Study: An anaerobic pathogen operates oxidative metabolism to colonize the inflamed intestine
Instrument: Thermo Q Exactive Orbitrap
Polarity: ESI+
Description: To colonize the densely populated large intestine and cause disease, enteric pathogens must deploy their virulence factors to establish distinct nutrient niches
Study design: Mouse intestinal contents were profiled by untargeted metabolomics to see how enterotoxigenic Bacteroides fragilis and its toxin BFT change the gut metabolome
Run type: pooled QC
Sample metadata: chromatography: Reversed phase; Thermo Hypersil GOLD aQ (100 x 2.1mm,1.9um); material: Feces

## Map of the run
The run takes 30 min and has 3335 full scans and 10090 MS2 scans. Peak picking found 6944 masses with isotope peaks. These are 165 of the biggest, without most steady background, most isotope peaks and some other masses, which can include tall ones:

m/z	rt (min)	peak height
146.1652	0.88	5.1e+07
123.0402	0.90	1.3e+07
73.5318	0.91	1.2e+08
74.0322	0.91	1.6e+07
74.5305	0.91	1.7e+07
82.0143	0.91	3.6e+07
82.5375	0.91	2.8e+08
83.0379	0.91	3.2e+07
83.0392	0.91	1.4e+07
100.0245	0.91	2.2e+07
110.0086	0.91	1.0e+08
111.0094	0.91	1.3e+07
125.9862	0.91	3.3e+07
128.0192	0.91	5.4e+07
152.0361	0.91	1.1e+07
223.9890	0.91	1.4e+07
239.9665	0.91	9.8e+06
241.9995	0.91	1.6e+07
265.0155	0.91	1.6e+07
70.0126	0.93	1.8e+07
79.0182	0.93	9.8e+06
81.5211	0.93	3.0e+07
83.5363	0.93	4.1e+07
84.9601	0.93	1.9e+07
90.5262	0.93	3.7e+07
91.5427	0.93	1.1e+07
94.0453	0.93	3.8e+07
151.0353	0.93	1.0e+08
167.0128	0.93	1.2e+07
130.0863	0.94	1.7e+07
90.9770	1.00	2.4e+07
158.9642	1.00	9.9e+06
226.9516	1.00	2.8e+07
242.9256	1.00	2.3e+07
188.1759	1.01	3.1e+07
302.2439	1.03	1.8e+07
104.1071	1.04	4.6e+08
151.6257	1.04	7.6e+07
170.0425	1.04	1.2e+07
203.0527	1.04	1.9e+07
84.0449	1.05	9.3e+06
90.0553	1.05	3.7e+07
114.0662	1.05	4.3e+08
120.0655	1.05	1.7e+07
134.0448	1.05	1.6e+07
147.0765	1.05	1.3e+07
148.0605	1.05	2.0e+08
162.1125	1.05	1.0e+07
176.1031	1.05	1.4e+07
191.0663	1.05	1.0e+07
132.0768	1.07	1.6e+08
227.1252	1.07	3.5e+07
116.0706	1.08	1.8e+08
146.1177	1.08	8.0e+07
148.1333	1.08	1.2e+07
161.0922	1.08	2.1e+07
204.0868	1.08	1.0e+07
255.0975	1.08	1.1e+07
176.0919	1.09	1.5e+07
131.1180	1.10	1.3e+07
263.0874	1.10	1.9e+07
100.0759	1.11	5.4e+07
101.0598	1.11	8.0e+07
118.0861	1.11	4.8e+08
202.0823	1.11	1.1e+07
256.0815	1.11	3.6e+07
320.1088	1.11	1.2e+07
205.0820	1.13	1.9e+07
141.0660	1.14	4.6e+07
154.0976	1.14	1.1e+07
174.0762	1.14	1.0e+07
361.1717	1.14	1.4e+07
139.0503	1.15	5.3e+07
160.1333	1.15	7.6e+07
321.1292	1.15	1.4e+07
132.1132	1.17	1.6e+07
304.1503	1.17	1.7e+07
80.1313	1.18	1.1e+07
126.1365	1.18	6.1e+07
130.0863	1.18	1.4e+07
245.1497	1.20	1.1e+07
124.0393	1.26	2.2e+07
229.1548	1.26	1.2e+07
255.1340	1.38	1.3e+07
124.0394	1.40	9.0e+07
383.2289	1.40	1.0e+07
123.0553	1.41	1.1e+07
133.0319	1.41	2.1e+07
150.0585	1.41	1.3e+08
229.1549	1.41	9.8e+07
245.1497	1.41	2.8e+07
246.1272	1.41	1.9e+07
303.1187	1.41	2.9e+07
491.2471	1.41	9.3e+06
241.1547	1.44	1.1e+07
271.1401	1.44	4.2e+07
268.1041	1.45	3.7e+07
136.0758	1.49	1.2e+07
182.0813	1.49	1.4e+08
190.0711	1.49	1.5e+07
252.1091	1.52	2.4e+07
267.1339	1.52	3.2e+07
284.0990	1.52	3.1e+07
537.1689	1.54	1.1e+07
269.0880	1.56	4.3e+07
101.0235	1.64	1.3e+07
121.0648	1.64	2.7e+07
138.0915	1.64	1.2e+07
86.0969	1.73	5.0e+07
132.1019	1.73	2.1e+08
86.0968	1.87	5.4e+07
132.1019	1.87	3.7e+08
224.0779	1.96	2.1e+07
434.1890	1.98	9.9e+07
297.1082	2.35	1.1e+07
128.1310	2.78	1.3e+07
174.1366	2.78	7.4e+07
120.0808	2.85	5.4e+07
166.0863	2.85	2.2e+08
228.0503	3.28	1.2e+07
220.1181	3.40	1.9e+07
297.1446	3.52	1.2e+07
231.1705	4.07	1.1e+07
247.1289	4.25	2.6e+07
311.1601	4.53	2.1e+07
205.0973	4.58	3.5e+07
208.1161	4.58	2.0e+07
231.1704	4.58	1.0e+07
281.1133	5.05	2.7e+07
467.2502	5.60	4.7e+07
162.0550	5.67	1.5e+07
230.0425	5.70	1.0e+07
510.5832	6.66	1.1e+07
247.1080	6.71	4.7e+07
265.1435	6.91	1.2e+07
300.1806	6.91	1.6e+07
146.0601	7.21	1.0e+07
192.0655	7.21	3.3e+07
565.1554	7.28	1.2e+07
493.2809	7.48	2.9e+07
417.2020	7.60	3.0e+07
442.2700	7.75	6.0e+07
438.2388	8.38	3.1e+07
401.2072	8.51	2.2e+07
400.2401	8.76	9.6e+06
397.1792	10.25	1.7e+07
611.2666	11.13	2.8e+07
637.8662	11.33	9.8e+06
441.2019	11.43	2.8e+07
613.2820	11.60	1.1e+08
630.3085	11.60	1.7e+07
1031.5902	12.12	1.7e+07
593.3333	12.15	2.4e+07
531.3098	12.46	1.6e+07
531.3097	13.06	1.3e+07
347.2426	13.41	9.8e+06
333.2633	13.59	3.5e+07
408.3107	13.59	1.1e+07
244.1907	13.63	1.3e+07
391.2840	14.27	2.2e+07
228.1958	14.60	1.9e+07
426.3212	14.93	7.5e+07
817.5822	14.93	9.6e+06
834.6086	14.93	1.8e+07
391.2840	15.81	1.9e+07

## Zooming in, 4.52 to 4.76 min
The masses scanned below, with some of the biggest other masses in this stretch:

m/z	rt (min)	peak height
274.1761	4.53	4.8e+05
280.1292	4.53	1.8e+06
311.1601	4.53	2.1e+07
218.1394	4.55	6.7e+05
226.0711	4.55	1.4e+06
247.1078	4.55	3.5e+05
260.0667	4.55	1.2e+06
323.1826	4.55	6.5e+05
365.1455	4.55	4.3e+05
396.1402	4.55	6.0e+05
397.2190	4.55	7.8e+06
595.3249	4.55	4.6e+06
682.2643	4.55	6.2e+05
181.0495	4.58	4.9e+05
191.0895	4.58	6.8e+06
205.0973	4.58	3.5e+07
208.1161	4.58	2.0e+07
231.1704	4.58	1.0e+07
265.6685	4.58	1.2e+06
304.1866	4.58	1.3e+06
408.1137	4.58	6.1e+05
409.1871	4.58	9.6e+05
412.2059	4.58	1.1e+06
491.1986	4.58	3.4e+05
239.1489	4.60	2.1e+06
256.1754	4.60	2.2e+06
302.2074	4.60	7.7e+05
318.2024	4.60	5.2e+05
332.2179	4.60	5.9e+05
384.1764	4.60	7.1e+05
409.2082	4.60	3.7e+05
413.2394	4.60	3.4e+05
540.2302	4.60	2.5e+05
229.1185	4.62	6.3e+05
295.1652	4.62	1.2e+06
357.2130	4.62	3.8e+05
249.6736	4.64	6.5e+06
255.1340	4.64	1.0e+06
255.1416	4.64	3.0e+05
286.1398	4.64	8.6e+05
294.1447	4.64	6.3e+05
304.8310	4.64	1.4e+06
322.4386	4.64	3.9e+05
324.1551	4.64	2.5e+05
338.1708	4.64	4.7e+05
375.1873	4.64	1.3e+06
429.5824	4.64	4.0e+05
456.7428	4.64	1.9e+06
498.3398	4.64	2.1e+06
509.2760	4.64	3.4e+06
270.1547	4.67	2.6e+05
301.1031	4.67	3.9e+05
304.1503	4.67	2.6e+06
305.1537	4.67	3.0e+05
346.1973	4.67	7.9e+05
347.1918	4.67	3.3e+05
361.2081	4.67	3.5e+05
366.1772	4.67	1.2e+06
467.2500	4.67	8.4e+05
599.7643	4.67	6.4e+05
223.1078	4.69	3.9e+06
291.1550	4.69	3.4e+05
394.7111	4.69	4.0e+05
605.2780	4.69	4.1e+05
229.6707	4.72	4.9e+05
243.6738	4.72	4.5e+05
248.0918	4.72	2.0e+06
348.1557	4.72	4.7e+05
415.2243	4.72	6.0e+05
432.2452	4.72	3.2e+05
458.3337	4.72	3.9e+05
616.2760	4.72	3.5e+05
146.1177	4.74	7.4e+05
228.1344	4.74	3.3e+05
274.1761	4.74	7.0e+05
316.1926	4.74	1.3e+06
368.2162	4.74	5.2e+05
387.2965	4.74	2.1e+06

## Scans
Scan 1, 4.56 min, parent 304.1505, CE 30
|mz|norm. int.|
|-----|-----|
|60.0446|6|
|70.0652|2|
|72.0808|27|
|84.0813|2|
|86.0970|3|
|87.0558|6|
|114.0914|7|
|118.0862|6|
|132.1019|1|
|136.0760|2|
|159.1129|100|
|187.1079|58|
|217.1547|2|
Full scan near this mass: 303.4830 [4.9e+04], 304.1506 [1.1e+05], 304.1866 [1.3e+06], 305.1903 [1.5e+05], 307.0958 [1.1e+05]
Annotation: Likely formula C12H21N3O6 ([M+H]+, ion C12H22N3O6+).
Peak formulas, by exact mass: 60.0446 C2H6NO+; 72.0808 C4H10N+; 87.0558 C3H7N2O+; 114.0914 C6H12NO+; 118.0862 C5H12NO2+; 159.1129 C7H15N2O2+; 187.1079 C8H15N2O3+

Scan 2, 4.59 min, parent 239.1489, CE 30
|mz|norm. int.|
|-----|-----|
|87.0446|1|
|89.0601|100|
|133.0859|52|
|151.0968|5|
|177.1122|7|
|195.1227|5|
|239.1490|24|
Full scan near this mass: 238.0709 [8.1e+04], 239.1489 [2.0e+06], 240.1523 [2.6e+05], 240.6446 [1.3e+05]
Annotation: The ion is C10H23O6+. Likely class: Organooxygen compounds.
Peak formulas, by exact mass: 89.0601 C4H9O2+; 133.0859 C6H13O3+; 151.0968 C6H15O4+ (loss of C4H8O2); 177.1122 C8H17O4+ (loss of C2H6O2); 195.1227 C8H19O5+ (loss of C2H4O); 239.1490 precursor

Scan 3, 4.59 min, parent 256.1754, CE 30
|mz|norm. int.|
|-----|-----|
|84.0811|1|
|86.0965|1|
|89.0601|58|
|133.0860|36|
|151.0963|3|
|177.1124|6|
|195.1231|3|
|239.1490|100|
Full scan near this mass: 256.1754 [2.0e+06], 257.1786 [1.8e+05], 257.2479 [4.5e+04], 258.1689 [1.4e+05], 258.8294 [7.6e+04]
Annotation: Best structure, with high confidence: pentaethylene glycol, OCCOCCOCCOCCOCCO (C10H22O6, [M+NH4]+). Likely class: Organooxygen compounds.
Peak formulas, by exact mass: 89.0601 C4H9O2+ from *CCOCCO; 133.0860 C6H13O3+ from *CCOCCOCCO; 177.1124 C8H17O4+ from *CCOCCOCCOCCO; 239.1490 C10H23O6+ (loss of NH3)
Structure candidates for C10H22O6 [M+NH4]+, most likely first: pentaethylene glycol, OCCOCCOCCOCCOCCO, p=0.91; not listed, p=0.09

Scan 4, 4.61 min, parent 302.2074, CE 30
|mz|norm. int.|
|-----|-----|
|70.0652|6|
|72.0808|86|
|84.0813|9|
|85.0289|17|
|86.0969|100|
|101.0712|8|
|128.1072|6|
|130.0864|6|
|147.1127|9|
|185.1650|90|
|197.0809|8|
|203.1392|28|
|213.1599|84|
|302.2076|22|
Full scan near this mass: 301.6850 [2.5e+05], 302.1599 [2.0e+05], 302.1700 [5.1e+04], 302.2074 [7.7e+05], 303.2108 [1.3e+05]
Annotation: Tentatively Ile-Val-Ala, CCC(C)C(N)C(=O)NC(C(=O)NC(C)C(=O)O)C(C)C or a related isomer (C14H27N3O4, [M+H]+).
Peak formulas, by exact mass: 70.0652 C4H8N+; 72.0808 C4H10N+; 84.0813 C5H10N+; 85.0289 C4H5O2+; 86.0969 C5H12N+; 101.0712 C4H9N2O+; 128.1072 C7H14NO+; 130.0864 C6H12NO2+; 147.1127 C6H15N2O2+; 185.1650 C10H21N2O+; 203.1392 C9H19N2O3+ (loss of C5H9NO); 213.1599 C11H21N2O2+ (loss of C3H7NO2); 302.2076 precursor
Structure candidates for C14H27N3O4 [M+H]+, most likely first: Ile-Val-Ala, CCC(C)C(N)C(=O)NC(C(=O)NC(C)C(=O)O)C(C)C, p=0.24; Val-Ile-Ala, CCC(C)C(NC(=O)C(N)C(C)C)C(=O)NC(C)C(=O)O, p=0.04; Leu-Val-Ala, CC(C)CC(N)C(=O)NC(C(=O)NC(C)C(=O)O)C(C)C, p=0.03; not listed, p=0.69

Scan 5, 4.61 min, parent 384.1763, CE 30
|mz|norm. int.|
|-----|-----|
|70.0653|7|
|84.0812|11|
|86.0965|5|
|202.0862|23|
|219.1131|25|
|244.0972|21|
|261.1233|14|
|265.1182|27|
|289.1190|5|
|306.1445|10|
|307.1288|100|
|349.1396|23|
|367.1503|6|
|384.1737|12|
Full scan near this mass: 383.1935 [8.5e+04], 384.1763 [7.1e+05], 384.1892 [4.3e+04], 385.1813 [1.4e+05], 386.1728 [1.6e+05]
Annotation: The ion is C17H26N3O7+. Likely class: Carboxylic acids and derivatives.
Peak formulas, by exact mass: 70.0653 C4H8N+; 84.0812 C5H10N+; 86.0965 C5H12N+; 202.0862 C12H12NO2+; 219.1131 C12H15N2O2+; 244.0972 C14H14NO3+; 261.1233 C14H17N2O3+; 265.1182 C13H17N2O4+; 289.1190 C15H17N2O4+; 306.1445 C15H20N3O4+ (loss of C2H6O3); 307.1288 C15H19N2O5+ (loss of C2H7NO2); 349.1396 C17H21N2O6+ (loss of H2O + NH3); 367.1503 C17H23N2O7+ (loss of NH3); 384.1737 precursor

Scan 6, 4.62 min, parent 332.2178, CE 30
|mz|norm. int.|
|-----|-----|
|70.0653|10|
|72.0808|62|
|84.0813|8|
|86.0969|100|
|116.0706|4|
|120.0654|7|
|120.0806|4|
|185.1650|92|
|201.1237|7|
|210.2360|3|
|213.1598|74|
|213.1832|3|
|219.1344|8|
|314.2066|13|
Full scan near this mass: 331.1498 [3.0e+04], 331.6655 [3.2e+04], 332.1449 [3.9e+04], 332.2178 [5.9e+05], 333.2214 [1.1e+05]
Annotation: Likely formula C15H29N3O5 ([M+H]+, ion C15H30N3O5+).
Peak formulas, by exact mass: 70.0653 C4H8N+; 72.0808 C4H10N+; 84.0813 C5H10N+; 86.0969 C5H12N+; 120.0654 C4H10NO3+; 120.0806 C8H10N+; 185.1650 C10H21N2O+; 201.1237 C9H17N2O3+; 213.1598 C11H21N2O2+; 219.1344 C9H19N2O4+; 314.2066 C15H28N3O4+ (loss of H2O)
Structure candidates for C15H29N3O5 [M+H]+, most likely first: Leu-Val-Thr, CC(C)CC(N)C(=O)NC(C(=O)NC(C(=O)O)C(C)O)C(C)C, p=0.09; Ile-Val-Thr, CCC(C)C(N)C(=O)NC(C(=O)NC(C(=O)O)C(C)O)C(C)C, p=0.03; not listed, p=0.88

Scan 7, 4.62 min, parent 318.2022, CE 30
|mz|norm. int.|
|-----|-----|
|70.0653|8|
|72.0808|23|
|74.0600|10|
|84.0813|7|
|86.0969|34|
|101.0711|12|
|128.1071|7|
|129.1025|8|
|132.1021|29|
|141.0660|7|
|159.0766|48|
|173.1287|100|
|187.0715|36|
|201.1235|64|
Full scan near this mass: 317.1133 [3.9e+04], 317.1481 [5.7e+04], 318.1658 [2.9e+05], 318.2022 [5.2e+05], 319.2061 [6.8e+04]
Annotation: Likely formula C14H27N3O5 ([M+H]+, ion C14H28N3O5+). Likely class: Polypeptides.
Peak formulas, by exact mass: 70.0653 C4H8N+; 72.0808 C4H10N+; 74.0600 C3H8NO+; 84.0813 C5H10N+; 86.0969 C5H12N+; 101.0711 C4H9N2O+; 128.1071 C7H14NO+; 129.1025 C6H13N2O+; 132.1021 C6H14NO2+; 141.0660 C6H9N2O2+; 159.0766 C6H11N2O3+; 173.1287 C8H17N2O2+; 187.0715 C7H11N2O4+; 201.1235 C9H17N2O3+
Structure candidates for C14H27N3O5 [M+H]+, most likely first: Thr-Val-Val, CC(C)C(NC(=O)C(NC(=O)C(N)C(C)O)C(C)C)C(=O)O, p=0.15; Ser-Leu-Val, CC(C)CC(NC(=O)C(N)CO)C(=O)NC(C(=O)O)C(C)C, p=0.03; not listed, p=0.82

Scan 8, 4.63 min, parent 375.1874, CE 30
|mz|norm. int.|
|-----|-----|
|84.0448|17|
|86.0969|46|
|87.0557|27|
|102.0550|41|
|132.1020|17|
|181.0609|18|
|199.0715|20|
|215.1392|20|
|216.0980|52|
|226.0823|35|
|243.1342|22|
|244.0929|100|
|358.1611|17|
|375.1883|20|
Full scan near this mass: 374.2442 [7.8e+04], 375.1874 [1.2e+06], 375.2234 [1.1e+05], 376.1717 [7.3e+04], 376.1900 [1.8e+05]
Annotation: Tentatively Asn-Glu-Ile, CCC(C)C(NC(=O)C(CCC(=O)O)NC(=O)C(N)CC(N)=O)C(=O)O or a related isomer (C15H26N4O7, [M+H]+).
Peak formulas, by exact mass: 84.0448 C4H6NO+; 86.0969 C5H12N+; 87.0557 C3H7N2O+; 102.0550 C4H8NO2+; 132.1020 C6H14NO2+; 181.0609 C8H9N2O3+; 199.0715 C8H11N2O4+; 215.1392 C10H19N2O3+; 216.0980 C8H14N3O4+; 226.0823 C9H12N3O4+; 243.1342 C11H19N2O4+; 244.0929 C9H14N3O5+; 358.1611 C15H24N3O7+ (loss of NH3); 375.1883 precursor
Structure candidates for C15H26N4O7 [M+H]+, most likely first: Asn-Glu-Ile, CCC(C)C(NC(=O)C(CCC(=O)O)NC(=O)C(N)CC(N)=O)C(=O)O, p=0.34; Asn-Glu-Leu, CC(C)CC(NC(=O)C(CCC(=O)O)NC(=O)C(N)CC(N)=O)C(=O)O, p=0.03; not listed, p=0.63

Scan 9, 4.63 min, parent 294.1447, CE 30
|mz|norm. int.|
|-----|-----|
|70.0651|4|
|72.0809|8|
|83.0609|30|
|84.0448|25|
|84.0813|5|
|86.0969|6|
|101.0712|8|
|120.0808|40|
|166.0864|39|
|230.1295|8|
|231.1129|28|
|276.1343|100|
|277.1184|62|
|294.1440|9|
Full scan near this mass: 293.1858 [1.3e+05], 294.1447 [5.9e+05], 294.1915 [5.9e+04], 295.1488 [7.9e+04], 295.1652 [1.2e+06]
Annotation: Tentatively Gln-Phe, NC(=O)CCC(N)C(=O)NC(Cc1ccccc1)C(=O)O or a related isomer (C14H19N3O4, [M+H]+). Likely class: Carboxylic acids and derivatives.
Peak formulas, by exact mass: 70.0651 C4H8N+; 72.0809 C4H10N+; 83.0609 C4H7N2+; 84.0448 C4H6NO+; 84.0813 C5H10N+; 86.0969 C5H12N+; 101.0712 C4H9N2O+; 120.0808 C8H10N+; 166.0864 C9H12NO2+; 230.1295 C13H16N3O+ (loss of CH2O2 + H2O); 231.1129 C13H15N2O2+ (loss of CH5NO2); 276.1343 C14H18N3O3+ (loss of H2O); 277.1184 C14H17N2O4+ (loss of NH3); 294.1440 precursor

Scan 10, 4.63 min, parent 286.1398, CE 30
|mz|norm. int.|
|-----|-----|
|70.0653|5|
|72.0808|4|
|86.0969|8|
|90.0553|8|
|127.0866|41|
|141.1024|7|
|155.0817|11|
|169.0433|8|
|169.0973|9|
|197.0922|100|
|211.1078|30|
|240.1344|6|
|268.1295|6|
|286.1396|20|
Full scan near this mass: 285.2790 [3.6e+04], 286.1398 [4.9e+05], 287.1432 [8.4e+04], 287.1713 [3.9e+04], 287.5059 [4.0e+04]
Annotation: The ion is C12H20N3O5+. This ion alone may not settle the call.
Peak formulas, by exact mass: 70.0653 C4H8N+; 72.0808 C4H10N+; 86.0969 C5H12N+; 90.0553 C3H8NO2+; 127.0866 C6H11N2O+; 141.1024 C7H13N2O+; 155.0817 C7H11N2O2+; 169.0973 C8H13N2O2+; 197.0922 C9H13N2O3+ (loss of C3H7NO2); 211.1078 C10H15N2O3+ (loss of C2H5NO2); 240.1344 C11H18N3O3+ (loss of CH2O2); 268.1295 C12H18N3O4+ (loss of H2O); 286.1396 precursor

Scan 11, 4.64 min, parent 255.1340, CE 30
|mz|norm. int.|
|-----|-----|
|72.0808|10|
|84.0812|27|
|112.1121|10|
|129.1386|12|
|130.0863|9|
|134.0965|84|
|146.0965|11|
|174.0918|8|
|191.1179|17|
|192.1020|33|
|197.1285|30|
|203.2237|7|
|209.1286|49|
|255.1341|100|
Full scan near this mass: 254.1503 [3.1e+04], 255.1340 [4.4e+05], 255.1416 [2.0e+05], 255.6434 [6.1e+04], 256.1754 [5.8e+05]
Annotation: Likely formula C12H18N2O4 ([M+H]+, ion C12H19N2O4+).
Peak formulas, by exact mass: 72.0808 C4H10N+; 84.0812 C5H10N+; 112.1121 C7H14N+; 130.0863 C6H12NO2+; 134.0965 C9H12N+; 146.0965 C10H12N+; 174.0918 C11H12NO+; 191.1179 C11H15N2O+ (loss of CH2O2 + H2O); 192.1020 C11H14NO2+ (loss of CH5NO2); 197.1285 C10H17N2O2+ (loss of C2H2O2); 209.1286 C11H17N2O2+ (loss of CH2O2); 255.1341 precursor
Structure candidates for C12H18N2O4 [M+H]+, most likely first: pyrraline, NC(CCCCn1c(C=O)ccc1CO)C(=O)O, p=0.09; NC(CCCCn1cccc1C(=O)CO)C(=O)O (in silico), p=0.05; not listed, p=0.86

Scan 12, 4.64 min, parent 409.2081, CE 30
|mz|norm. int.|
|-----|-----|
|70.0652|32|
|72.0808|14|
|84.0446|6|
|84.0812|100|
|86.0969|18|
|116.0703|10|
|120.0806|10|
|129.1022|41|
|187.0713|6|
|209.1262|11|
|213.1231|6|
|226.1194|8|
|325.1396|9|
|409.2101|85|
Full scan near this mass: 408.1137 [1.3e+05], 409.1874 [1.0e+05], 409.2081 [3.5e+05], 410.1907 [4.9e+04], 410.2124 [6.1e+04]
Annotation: Likely formula C19H28N4O6 ([M+H]+, ion C19H29N4O6+).
Peak formulas, by exact mass: 70.0652 C4H8N+; 72.0808 C4H10N+; 84.0446 C4H6NO+; 84.0812 C5H10N+; 86.0969 C5H12N+; 116.0703 C5H10NO2+; 120.0806 C8H10N+; 129.1022 C6H13N2O+; 187.0713 C7H11N2O4+; 213.1231 C10H17N2O3+; 226.1194 C10H16N3O3+; 325.1396 C15H21N2O6+ (loss of C4H8N2); 409.2101 precursor
Structure candidates for C19H28N4O6 [M+H]+, most likely first: Lys-Asp-Phe, NCCCCC(N)C(=O)NC(CC(=O)O)C(=O)NC(Cc1ccccc1)C(=O)O, p=0.21; not listed, p=0.79

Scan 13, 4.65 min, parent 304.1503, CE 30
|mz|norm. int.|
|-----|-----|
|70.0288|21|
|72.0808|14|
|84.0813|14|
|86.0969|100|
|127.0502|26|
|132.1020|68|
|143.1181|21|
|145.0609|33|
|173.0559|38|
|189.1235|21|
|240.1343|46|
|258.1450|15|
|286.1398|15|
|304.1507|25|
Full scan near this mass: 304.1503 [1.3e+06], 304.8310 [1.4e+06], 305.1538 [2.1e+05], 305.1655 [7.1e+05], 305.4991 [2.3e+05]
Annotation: Likely formula C12H21N3O6 ([M+H]+, ion C12H22N3O6+). Likely class: Polypeptides.
Peak formulas, by exact mass: 70.0288 C3H4NO+; 72.0808 C4H10N+; 84.0813 C5H10N+; 86.0969 C5H12N+; 127.0502 C5H7N2O2+; 132.1020 C6H14NO2+; 143.1181 C7H15N2O+; 145.0609 C5H9N2O3+; 173.0559 C6H9N2O4+; 189.1235 C8H17N2O3+; 240.1343 C11H18N3O3+ (loss of CH2O2 + H2O); 258.1450 C11H20N3O4+ (loss of CH2O2); 286.1398 C12H20N3O5+ (loss of H2O); 304.1507 precursor
Structure candidates for C12H21N3O6 [M+H]+, most likely first: Asp-Gly-Leu, CC(C)CC(NC(=O)CNC(=O)C(N)CC(=O)O)C(=O)O, p=0.16; Asp-Gly-Ile, CCC(C)C(NC(=O)CNC(=O)C(N)CC(=O)O)C(=O)O, p=0.09; not listed, p=0.75

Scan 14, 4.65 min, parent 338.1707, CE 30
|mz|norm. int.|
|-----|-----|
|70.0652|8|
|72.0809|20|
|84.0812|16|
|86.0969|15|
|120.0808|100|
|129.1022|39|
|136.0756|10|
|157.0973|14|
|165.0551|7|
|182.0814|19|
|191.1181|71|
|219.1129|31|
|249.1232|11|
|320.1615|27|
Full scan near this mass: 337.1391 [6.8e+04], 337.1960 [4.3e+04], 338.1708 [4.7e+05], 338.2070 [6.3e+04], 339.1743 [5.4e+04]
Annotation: Tentatively Thr-Ala-Phe, CC(NC(=O)C(N)C(C)O)C(=O)NC(Cc1ccccc1)C(=O)O or a related isomer (C16H23N3O5, [M+H]+).
Peak formulas, by exact mass: 70.0652 C4H8N+; 72.0809 C4H10N+; 84.0812 C5H10N+; 86.0969 C5H12N+; 120.0808 C8H10N+; 129.1022 C6H13N2O+; 136.0756 C8H10NO+; 157.0973 C7H13N2O2+; 165.0551 C9H9O3+; 182.0814 C9H12NO3+; 191.1181 C11H15N2O+; 219.1129 C12H15N2O2+; 249.1232 C13H17N2O3+ (loss of C3H7NO2); 320.1615 C16H22N3O4+ (loss of H2O)

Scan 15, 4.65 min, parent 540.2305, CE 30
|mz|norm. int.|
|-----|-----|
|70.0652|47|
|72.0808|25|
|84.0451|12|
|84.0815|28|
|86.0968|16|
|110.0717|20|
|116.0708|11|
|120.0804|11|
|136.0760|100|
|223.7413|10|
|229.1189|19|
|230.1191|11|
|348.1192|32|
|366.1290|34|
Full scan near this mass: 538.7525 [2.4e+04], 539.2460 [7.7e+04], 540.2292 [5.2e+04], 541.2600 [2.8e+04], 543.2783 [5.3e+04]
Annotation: Likely formula C23H33N5O10 ([M+H]+, ion C23H34N5O10+). Likely class: Polypeptides.
Peak formulas, by exact mass: 70.0652 C4H8N+; 72.0808 C4H10N+; 84.0451 C4H6NO+; 84.0815 C5H10N+; 86.0968 C5H12N+; 110.0717 C5H8N3+; 116.0708 C5H10NO2+; 120.0804 C8H10N+; 136.0760 C8H10NO+; 229.1189 C10H17N2O4+; 348.1192 C16H18N3O6+; 366.1290 C16H20N3O7+

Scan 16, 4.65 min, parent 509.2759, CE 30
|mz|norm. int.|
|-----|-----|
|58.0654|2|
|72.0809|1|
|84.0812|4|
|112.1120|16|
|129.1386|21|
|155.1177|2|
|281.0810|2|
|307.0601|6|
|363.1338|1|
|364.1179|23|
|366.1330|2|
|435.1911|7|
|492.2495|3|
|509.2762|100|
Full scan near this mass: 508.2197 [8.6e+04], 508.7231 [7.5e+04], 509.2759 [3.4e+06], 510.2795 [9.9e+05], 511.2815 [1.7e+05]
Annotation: Likely formula C28H36N4O5 ([M+H]+, ion C28H37N4O5+).
Peak formulas, by exact mass: 58.0654 C3H8N+; 72.0809 C4H10N+; 84.0812 C5H10N+; 112.1120 C7H14N+; 129.1386 C7H17N2+; 155.1177 C8H15N2O+; 281.0810 C17H13O4+; 307.0601 C18H11O5+; 363.1338 C21H19N2O4+; 364.1179 C21H18NO5+; 366.1330 C21H20NO5+; 435.1911 C25H27N2O5+ (loss of C3H10N2); 492.2495 C28H34N3O5+ (loss of NH3); 509.2762 precursor

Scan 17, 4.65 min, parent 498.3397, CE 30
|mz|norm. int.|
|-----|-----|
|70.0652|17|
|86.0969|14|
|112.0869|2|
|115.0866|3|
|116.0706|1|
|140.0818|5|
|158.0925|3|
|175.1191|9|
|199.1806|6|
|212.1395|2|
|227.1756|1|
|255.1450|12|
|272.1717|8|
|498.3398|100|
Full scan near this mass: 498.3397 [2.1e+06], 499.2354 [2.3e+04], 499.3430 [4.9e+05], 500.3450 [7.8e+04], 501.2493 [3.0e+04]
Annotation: Likely formula C23H43N7O5 ([M+H]+, ion C23H44N7O5+). Likely class: Polypeptides.
Peak formulas, by exact mass: 70.0652 C4H8N+; 86.0969 C5H12N+; 112.0869 C5H10N3+; 115.0866 C5H11N2O+; 116.0706 C5H10NO2+; 140.0818 C6H10N3O+; 158.0925 C6H12N3O2+; 175.1191 C6H15N4O2+; 199.1806 C11H23N2O+; 212.1395 C10H18N3O2+; 227.1756 C12H23N2O2+; 255.1450 C11H19N4O3+; 272.1717 C11H22N5O3+; 498.3398 precursor
Structure candidates for C23H43N7O5 [M+H]+, most likely first: CCC(C)C(N)C(=O)NC(C(=O)N1CCCC1C(=O)NC(CCCNC(=N)N)C(=O)O)C(C)CC (in silico), p=0.06; CCC(C)C(NC(=O)C(N)CC(C)C)C(=O)N1CCCC1C(=O)NC(CCCNC(=N)N)C(=O)O (in silico), p=0.04; CCC(C)C(N)C(=O)NC(CC(C)C)C(=O)N1CCCC1C(=O)NC(CCCNC(=N)N)C(=O)O (in silico), p=0.04; not listed, p=0.86

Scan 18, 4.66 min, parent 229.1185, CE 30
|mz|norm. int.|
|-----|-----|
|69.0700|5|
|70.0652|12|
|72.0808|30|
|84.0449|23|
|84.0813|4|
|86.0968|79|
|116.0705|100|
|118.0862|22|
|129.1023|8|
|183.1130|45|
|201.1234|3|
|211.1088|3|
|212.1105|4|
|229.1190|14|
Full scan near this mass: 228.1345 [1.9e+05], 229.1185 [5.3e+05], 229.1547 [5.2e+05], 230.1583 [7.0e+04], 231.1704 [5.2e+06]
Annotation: The ion is C10H17N2O4+. Likely class: Carboxylic acids and derivatives. Possibly formed in the source.
Peak formulas, by exact mass: 69.0700 C5H9+; 70.0652 C4H8N+; 72.0808 C4H10N+; 84.0449 C4H6NO+; 84.0813 C5H10N+; 86.0968 C5H12N+; 116.0705 C5H10NO2+; 118.0862 C5H12NO2+; 129.1023 C6H13N2O+; 183.1130 C9H15N2O2+ (loss of CH2O2); 229.1190 precursor

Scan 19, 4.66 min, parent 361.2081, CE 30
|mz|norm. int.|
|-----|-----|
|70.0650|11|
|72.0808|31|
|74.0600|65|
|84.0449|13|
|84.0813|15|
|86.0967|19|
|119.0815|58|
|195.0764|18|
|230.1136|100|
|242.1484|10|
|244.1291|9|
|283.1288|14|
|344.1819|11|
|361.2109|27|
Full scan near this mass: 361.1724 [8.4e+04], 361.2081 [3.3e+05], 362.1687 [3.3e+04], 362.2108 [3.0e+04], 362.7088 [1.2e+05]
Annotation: Likely formula C15H28N4O6 ([M+H]+, ion C15H29N4O6+).
Peak formulas, by exact mass: 70.0650 C4H8N+; 72.0808 C4H10N+; 74.0600 C3H8NO+; 84.0449 C4H6NO+; 84.0813 C5H10N+; 86.0967 C5H12N+; 119.0815 C4H11N2O2+; 195.0764 C9H11N2O3+; 230.1136 C9H16N3O4+; 244.1291 C10H18N3O4+; 283.1288 C13H19N2O5+; 344.1819 C15H26N3O6+ (loss of NH3); 361.2109 precursor
Structure candidates for C15H28N4O6 [M+H]+, most likely first: Thr-Gln-Leu, CC(C)CC(NC(=O)C(CCC(N)=O)NC(=O)C(N)C(C)O)C(=O)O, p=0.17; Thr-Gln-Ile, CCC(C)C(NC(=O)C(CCC(N)=O)NC(=O)C(N)C(C)O)C(=O)O, p=0.09; not listed, p=0.74

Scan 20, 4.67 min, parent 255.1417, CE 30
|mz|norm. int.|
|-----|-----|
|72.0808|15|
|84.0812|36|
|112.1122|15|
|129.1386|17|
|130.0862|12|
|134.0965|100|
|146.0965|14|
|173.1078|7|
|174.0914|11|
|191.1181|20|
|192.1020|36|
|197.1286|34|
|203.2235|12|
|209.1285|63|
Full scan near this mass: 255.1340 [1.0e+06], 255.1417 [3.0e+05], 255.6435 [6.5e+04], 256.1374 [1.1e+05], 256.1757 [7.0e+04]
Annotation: Small ions: 130.0862 C6H12NO2+, 129.1386 C7H17N2+, 84.0812 C5H10N+, 72.0808 C4H10N+. The spectrum may be mixed.

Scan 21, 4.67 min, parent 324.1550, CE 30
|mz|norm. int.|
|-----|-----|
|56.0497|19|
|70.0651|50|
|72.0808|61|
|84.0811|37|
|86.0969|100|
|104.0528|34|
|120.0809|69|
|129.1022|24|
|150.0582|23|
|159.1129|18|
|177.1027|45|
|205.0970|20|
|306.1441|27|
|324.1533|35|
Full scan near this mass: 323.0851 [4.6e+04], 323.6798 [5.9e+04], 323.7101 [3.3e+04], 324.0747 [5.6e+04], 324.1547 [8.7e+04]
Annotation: Likely formula C15H21N3O5 ([M+H]+, ion C15H22N3O5+).
Peak formulas, by exact mass: 56.0497 C3H6N+; 70.0651 C4H8N+; 72.0808 C4H10N+; 84.0811 C5H10N+; 86.0969 C5H12N+; 120.0809 C8H10N+; 129.1022 C6H13N2O+; 159.1129 C7H15N2O2+; 177.1027 C10H13N2O+; 205.0970 C11H13N2O2+; 306.1441 C15H20N3O4+ (loss of H2O); 324.1533 precursor

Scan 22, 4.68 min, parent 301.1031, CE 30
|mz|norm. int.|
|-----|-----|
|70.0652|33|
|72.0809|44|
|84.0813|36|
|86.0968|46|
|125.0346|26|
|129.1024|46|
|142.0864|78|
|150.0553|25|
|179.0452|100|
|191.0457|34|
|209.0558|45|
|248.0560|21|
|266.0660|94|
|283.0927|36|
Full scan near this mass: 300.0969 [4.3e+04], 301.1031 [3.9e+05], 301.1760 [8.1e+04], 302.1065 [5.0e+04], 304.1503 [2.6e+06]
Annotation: Likely formula C12H16N2O7 ([M+H]+, ion C12H17N2O7+).
Peak formulas, by exact mass: 70.0652 C4H8N+; 72.0809 C4H10N+; 84.0813 C5H10N+; 86.0968 C5H12N+; 125.0346 C5H5N2O2+; 129.1024 C6H13N2O+; 142.0864 C7H12NO2+; 150.0553 C8H8NO2+; 179.0452 C8H7N2O3+; 191.0457 C9H7N2O3+; 209.0558 C9H9N2O4+ (loss of C3H8O3); 248.0560 C12H10NO5+ (loss of 2 H2O + NH3); 266.0660 C12H12NO6+ (loss of H2O + NH3); 283.0927 C12H15N2O6+ (loss of H2O)

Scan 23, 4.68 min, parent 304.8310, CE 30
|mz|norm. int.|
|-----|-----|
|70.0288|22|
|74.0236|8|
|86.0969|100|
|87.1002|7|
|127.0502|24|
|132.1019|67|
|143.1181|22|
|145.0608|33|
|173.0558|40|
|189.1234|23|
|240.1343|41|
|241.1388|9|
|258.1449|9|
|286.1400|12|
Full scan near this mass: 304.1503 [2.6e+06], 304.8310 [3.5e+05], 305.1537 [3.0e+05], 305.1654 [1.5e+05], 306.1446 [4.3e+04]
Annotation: Small ions: 86.0969 C5H12N+, 74.0236 C2H4NO2+, 70.0288 C3H4NO+. The spectrum may be mixed.

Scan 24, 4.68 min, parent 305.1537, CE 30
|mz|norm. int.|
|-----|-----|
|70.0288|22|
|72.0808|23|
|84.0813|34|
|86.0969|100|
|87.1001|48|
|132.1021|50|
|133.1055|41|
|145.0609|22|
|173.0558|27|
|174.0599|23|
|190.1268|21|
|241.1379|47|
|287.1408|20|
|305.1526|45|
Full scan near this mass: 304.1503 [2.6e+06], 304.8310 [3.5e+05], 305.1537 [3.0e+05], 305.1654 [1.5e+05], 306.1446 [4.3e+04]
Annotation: Likely formula C12H21N3O6 ([M+H]+, ion C12H22N3O6+). What was isolated is the M+1 isotope of that ion. The spectrum may be mixed.

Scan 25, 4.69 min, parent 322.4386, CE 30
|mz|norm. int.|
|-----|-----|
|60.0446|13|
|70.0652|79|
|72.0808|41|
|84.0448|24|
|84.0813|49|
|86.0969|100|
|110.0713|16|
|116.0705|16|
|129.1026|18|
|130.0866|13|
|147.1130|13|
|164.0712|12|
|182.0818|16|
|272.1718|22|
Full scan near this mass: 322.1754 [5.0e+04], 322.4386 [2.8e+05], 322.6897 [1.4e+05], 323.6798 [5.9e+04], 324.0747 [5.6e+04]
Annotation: Small ions: 116.0705 C5H10NO2+, 110.0713 C5H8N3+, 86.0969 C5H12N+, 84.0813 C5H10N+, 84.0448 C4H6NO+, 72.0808 C4H10N+, 70.0652 C4H8N+, 60.0446 C2H6NO+. The spectrum may be mixed.

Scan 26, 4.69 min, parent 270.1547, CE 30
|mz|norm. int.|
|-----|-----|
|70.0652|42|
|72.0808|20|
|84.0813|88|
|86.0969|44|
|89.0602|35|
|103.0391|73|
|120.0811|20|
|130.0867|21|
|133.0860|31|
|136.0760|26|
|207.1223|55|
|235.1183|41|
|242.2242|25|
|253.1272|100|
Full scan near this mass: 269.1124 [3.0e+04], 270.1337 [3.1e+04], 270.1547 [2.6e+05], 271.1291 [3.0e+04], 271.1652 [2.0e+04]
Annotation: Ion formula probably C10H24NO7+.
Peak formulas, by exact mass: 70.0652 C4H8N+; 72.0808 C4H10N+; 84.0813 C5H10N+; 86.0969 C5H12N+; 89.0602 C4H9O2+; 103.0391 C4H7O3+; 120.0811 C8H10N+; 130.0867 C6H12NO2+; 133.0860 C6H13O3+; 136.0760 C8H10NO+; 207.1223 C9H19O5+ (loss of CH5NO2); 235.1183 C10H19O6+ (loss of H2O + NH3)

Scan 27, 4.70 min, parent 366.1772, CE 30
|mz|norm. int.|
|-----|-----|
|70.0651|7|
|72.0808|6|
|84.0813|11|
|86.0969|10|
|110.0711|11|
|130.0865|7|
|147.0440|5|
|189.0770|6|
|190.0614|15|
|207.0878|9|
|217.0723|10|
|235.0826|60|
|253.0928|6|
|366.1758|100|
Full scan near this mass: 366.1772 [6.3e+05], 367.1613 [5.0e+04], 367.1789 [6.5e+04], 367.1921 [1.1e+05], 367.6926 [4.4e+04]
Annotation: The ion is C16H24N5O5+.
Peak formulas, by exact mass: 70.0651 C4H8N+; 72.0808 C4H10N+; 84.0813 C5H10N+; 86.0969 C5H12N+; 110.0711 C5H8N3+; 130.0865 C6H12NO2+; 147.0440 C9H7O2+; 189.0770 C9H9N4O+; 190.0614 C9H8N3O2+; 207.0878 C9H11N4O2+; 217.0723 C10H9N4O2+; 235.0826 C10H11N4O3+; 253.0928 C10H13N4O4+; 366.1758 precursor
Structure candidates, most likely first: CCC(C)C(NC(=O)C(Cc1cnc[nH]1)NC(=O)C(N)CC(=O)O)C(=O)O as [M+H-H2O]+, p=0.05; C=C(NC=O)C(=O)NC(Cc1cnc[nH]1)C(=O)NC(CC(C)C)C(=O)O as [M+H]+ (in silico), p=0.05; not listed, p=0.90

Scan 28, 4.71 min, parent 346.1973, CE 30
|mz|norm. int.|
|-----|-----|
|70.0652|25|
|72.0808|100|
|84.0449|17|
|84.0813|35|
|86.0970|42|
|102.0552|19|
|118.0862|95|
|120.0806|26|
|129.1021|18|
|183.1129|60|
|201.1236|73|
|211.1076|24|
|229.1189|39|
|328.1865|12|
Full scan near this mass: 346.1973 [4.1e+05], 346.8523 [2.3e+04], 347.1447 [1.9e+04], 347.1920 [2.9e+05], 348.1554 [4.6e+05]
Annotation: Tentatively Glu-Val-Val, CC(C)C(NC(=O)C(NC(=O)C(N)CCC(=O)O)C(C)C)C(=O)O or a related isomer (C15H27N3O6, [M+H]+). Likely class: Polypeptides.
Peak formulas, by exact mass: 70.0652 C4H8N+; 72.0808 C4H10N+; 84.0449 C4H6NO+; 84.0813 C5H10N+; 86.0970 C5H12N+; 102.0552 C4H8NO2+; 118.0862 C5H12NO2+; 120.0806 C8H10N+; 129.1021 C6H13N2O+; 183.1129 C9H15N2O2+; 201.1236 C9H17N2O3+; 211.1076 C10H15N2O3+; 229.1189 C10H17N2O4+; 328.1865 C15H26N3O5+ (loss of H2O)

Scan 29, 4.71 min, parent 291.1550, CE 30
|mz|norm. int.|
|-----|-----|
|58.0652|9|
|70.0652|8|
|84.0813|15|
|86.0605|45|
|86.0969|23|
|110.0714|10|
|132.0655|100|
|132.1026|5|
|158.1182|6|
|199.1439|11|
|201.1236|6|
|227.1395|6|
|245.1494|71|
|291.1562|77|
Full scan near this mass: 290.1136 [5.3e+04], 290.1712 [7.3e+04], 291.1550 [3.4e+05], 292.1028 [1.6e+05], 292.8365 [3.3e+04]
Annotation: Likely formula C12H22N2O6 ([M+H]+, ion C12H23N2O6+). Likely class: Carboxylic acids and derivatives.
Peak formulas, by exact mass: 58.0652 C3H8N+; 70.0652 C4H8N+; 84.0813 C5H10N+; 86.0605 C4H8NO+; 86.0969 C5H12N+; 132.0655 C5H10NO3+; 132.1026 C6H14NO2+; 158.1182 C8H16NO2+; 199.1439 C10H19N2O2+ (loss of C2H4O4); 201.1236 C9H17N2O3+ (loss of C3H6O3); 227.1395 C11H19N2O3+ (loss of CH2O2 + H2O); 245.1494 C11H21N2O4+ (loss of CH2O2); 291.1562 precursor

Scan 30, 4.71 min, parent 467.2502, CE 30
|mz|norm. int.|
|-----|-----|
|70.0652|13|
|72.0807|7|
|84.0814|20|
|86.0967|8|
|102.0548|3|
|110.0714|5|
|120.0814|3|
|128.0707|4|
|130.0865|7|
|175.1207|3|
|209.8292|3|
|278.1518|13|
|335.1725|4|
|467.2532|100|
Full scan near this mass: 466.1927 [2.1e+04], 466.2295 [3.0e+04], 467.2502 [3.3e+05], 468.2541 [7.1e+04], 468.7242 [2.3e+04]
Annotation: Likely formula C22H34N4O7 ([M+H]+, ion C22H35N4O7+). This scan alone may not settle the call.
Peak formulas, by exact mass: 70.0652 C4H8N+; 72.0807 C4H10N+; 84.0814 C5H10N+; 86.0967 C5H12N+; 102.0548 C4H8NO2+; 110.0714 C5H8N3+; 120.0814 C8H10N+; 128.0707 C6H10NO2+; 130.0865 C6H12NO2+; 278.1518 C16H22O4+•; 335.1725 C16H23N4O4+; 467.2532 precursor

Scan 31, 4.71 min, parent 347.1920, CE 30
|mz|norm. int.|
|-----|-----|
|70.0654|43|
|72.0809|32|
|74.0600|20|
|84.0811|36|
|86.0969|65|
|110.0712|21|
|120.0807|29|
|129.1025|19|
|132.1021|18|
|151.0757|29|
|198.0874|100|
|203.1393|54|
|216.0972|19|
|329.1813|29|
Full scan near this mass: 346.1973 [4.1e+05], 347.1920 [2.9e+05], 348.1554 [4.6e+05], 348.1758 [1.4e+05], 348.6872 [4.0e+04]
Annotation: Likely formula C14H26N4O6 ([M+H]+, ion C14H27N4O6+).
Peak formulas, by exact mass: 70.0654 C4H8N+; 72.0809 C4H10N+; 74.0600 C3H8NO+; 84.0811 C5H10N+; 86.0969 C5H12N+; 110.0712 C5H8N3+; 120.0807 C8H10N+; 129.1025 C6H13N2O+; 132.1021 C6H14NO2+; 151.0757 C9H11O2+; 198.0874 C8H12N3O3+; 203.1393 C9H19N2O3+; 216.0972 C8H14N3O4+; 329.1813 C14H25N4O5+ (loss of H2O)

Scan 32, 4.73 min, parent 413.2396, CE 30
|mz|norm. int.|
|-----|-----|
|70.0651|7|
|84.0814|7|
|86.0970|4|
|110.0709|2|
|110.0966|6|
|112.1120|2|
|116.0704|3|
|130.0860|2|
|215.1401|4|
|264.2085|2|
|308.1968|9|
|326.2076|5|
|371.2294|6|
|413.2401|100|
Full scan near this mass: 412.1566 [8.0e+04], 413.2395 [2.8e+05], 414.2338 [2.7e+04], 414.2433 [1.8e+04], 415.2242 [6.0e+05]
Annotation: Mass differences fit C2H2O to 371.2294. Small ions: 130.0860 C6H12NO2+, 116.0704 C5H10NO2+, 112.1120 C7H14N+, 110.0966 C7H12N+, 110.0709 C5H8N3+, 86.0970 C5H12N+, 84.0814 C5H10N+, 70.0651 C4H8N+. Formula candidates: C19H33N4O6+, score 0.48.

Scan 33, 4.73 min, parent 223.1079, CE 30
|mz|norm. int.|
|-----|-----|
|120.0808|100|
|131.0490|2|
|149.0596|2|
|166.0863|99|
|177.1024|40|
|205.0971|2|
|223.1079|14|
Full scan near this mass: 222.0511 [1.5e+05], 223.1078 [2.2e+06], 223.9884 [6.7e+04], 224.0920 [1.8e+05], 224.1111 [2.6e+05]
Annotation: Neutral formula C11H14N2O3 ([M+H]+); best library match Glycyl-L-phenylalanine, SMILES NCC(=O)NC(Cc1ccccc1)C(=O)O. Isomers are not excluded. Class: Carboxylic acids and derivatives.
Peak formulas, by exact mass: 120.0808 C8H10N+ phenylalanine immonium; 131.0490 C9H7O+ (loss of C2H8N2O2); 149.0596 C9H9O2+ from *C(Cc1ccccc1)C(=O)O; 166.0863 C9H12NO2+ from *NC(Cc1ccccc1)C(=O)O; 177.1024 C10H13N2O+ (loss of CH2O2); 205.0971 C11H13N2O2+ (loss of H2O); 223.1079 precursor

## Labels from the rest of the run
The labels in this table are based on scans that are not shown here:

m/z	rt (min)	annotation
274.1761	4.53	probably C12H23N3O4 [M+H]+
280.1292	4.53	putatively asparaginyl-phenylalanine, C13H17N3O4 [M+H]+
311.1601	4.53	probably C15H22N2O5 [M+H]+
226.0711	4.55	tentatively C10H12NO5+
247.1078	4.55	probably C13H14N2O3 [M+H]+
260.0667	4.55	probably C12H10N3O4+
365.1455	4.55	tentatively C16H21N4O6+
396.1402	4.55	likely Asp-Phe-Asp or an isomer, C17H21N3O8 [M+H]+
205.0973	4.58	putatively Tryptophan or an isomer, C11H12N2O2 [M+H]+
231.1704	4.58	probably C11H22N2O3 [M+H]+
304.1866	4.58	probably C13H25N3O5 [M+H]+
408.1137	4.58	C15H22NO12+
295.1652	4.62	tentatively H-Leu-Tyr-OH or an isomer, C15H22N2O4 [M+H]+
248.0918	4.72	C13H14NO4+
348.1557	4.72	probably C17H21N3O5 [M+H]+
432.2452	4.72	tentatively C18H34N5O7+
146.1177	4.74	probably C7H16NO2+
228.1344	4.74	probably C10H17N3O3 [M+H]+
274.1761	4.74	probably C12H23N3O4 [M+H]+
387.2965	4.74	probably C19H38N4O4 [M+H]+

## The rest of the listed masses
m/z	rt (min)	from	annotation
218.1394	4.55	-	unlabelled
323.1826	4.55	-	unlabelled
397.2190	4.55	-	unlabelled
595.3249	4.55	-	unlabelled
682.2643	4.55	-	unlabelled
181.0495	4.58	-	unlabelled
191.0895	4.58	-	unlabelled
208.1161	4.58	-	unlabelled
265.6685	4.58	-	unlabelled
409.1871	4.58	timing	probably [2M+H]+ of the molecule that gives 205.0973 (putatively Tryptophan or an isomer)
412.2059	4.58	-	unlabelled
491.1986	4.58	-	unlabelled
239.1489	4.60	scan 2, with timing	probably [M+H]+ of the molecule that gives 256.1754 (pentaethylene glycol), usually a lab contaminant
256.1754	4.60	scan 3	pentaethylene glycol, C10H22O6 [M+NH4]+, usually a lab contaminant
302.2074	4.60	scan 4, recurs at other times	tentatively Ile-Val-Ala or an isomer, C14H27N3O4 [M+H]+ (perhaps background, or a peak's tail)
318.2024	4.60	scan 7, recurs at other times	probably C14H27N3O5 [M+H]+ (perhaps background, or a peak's tail)
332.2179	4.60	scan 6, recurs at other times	probably C15H29N3O5 [M+H]+ (perhaps background, or a peak's tail)
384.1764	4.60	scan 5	C17H26N3O7+
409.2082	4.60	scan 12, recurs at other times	probably C19H28N4O6 [M+H]+ (perhaps background, or a peak's tail)
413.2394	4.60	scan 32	unlabelled
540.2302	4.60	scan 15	probably C23H33N5O10 [M+H]+
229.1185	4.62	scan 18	C10H17N2O4+
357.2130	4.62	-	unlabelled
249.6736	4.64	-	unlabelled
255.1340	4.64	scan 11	probably C12H18N2O4 [M+H]+
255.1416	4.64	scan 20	unlabelled
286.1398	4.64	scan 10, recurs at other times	probably C12H20N3O5+ (perhaps background, or a peak's tail)
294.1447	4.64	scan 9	tentatively Gln-Phe or an isomer, C14H19N3O4 [M+H]+
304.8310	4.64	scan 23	unlabelled
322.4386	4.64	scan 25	unlabelled
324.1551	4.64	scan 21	probably C15H21N3O5 [M+H]+
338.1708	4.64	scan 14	tentatively Thr-Ala-Phe or an isomer, C16H23N3O5 [M+H]+
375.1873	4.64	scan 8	tentatively Asn-Glu-Ile or an isomer, C15H26N4O7 [M+H]+
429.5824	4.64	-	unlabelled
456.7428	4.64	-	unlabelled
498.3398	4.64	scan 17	probably C23H43N7O5 [M+H]+
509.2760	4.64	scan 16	probably C28H36N4O5 [M+H]+
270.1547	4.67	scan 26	tentatively C10H24NO7+
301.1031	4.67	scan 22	probably C12H16N2O7 [M+H]+
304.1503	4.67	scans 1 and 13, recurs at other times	probably C12H21N3O6 [M+H]+ (perhaps background, or a peak's tail)
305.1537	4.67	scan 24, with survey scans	probably an isotope peak of 304.1503
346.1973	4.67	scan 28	tentatively Glu-Val-Val or an isomer, C15H27N3O6 [M+H]+
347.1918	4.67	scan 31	probably C14H26N4O6 [M+H]+
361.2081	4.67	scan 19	probably C15H28N4O6 [M+H]+
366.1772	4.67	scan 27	C16H24N5O5+
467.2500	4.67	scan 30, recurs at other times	probably C22H34N4O7 [M+H]+ (perhaps background, or a peak's tail)
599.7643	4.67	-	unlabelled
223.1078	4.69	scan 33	putatively Glycyl-L-phenylalanine, C11H14N2O3 [M+H]+
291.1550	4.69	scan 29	probably C12H22N2O6 [M+H]+
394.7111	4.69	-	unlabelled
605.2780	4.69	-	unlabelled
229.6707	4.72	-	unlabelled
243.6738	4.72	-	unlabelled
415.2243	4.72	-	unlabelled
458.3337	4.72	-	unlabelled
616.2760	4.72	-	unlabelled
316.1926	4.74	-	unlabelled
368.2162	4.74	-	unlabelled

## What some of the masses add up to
- At 4.58 min, 2 masses probably come from one molecule, putatively Tryptophan or an isomer (C11H12N2O2): 205.0973 [M+H]+ and 409.1871 [2M+H]+.
- At 4.60 min, 2 masses probably come from one molecule, pentaethylene glycol (C10H22O6), usually a lab contaminant: 256.1754 [M+NH4]+ and 239.1489 [M+H]+.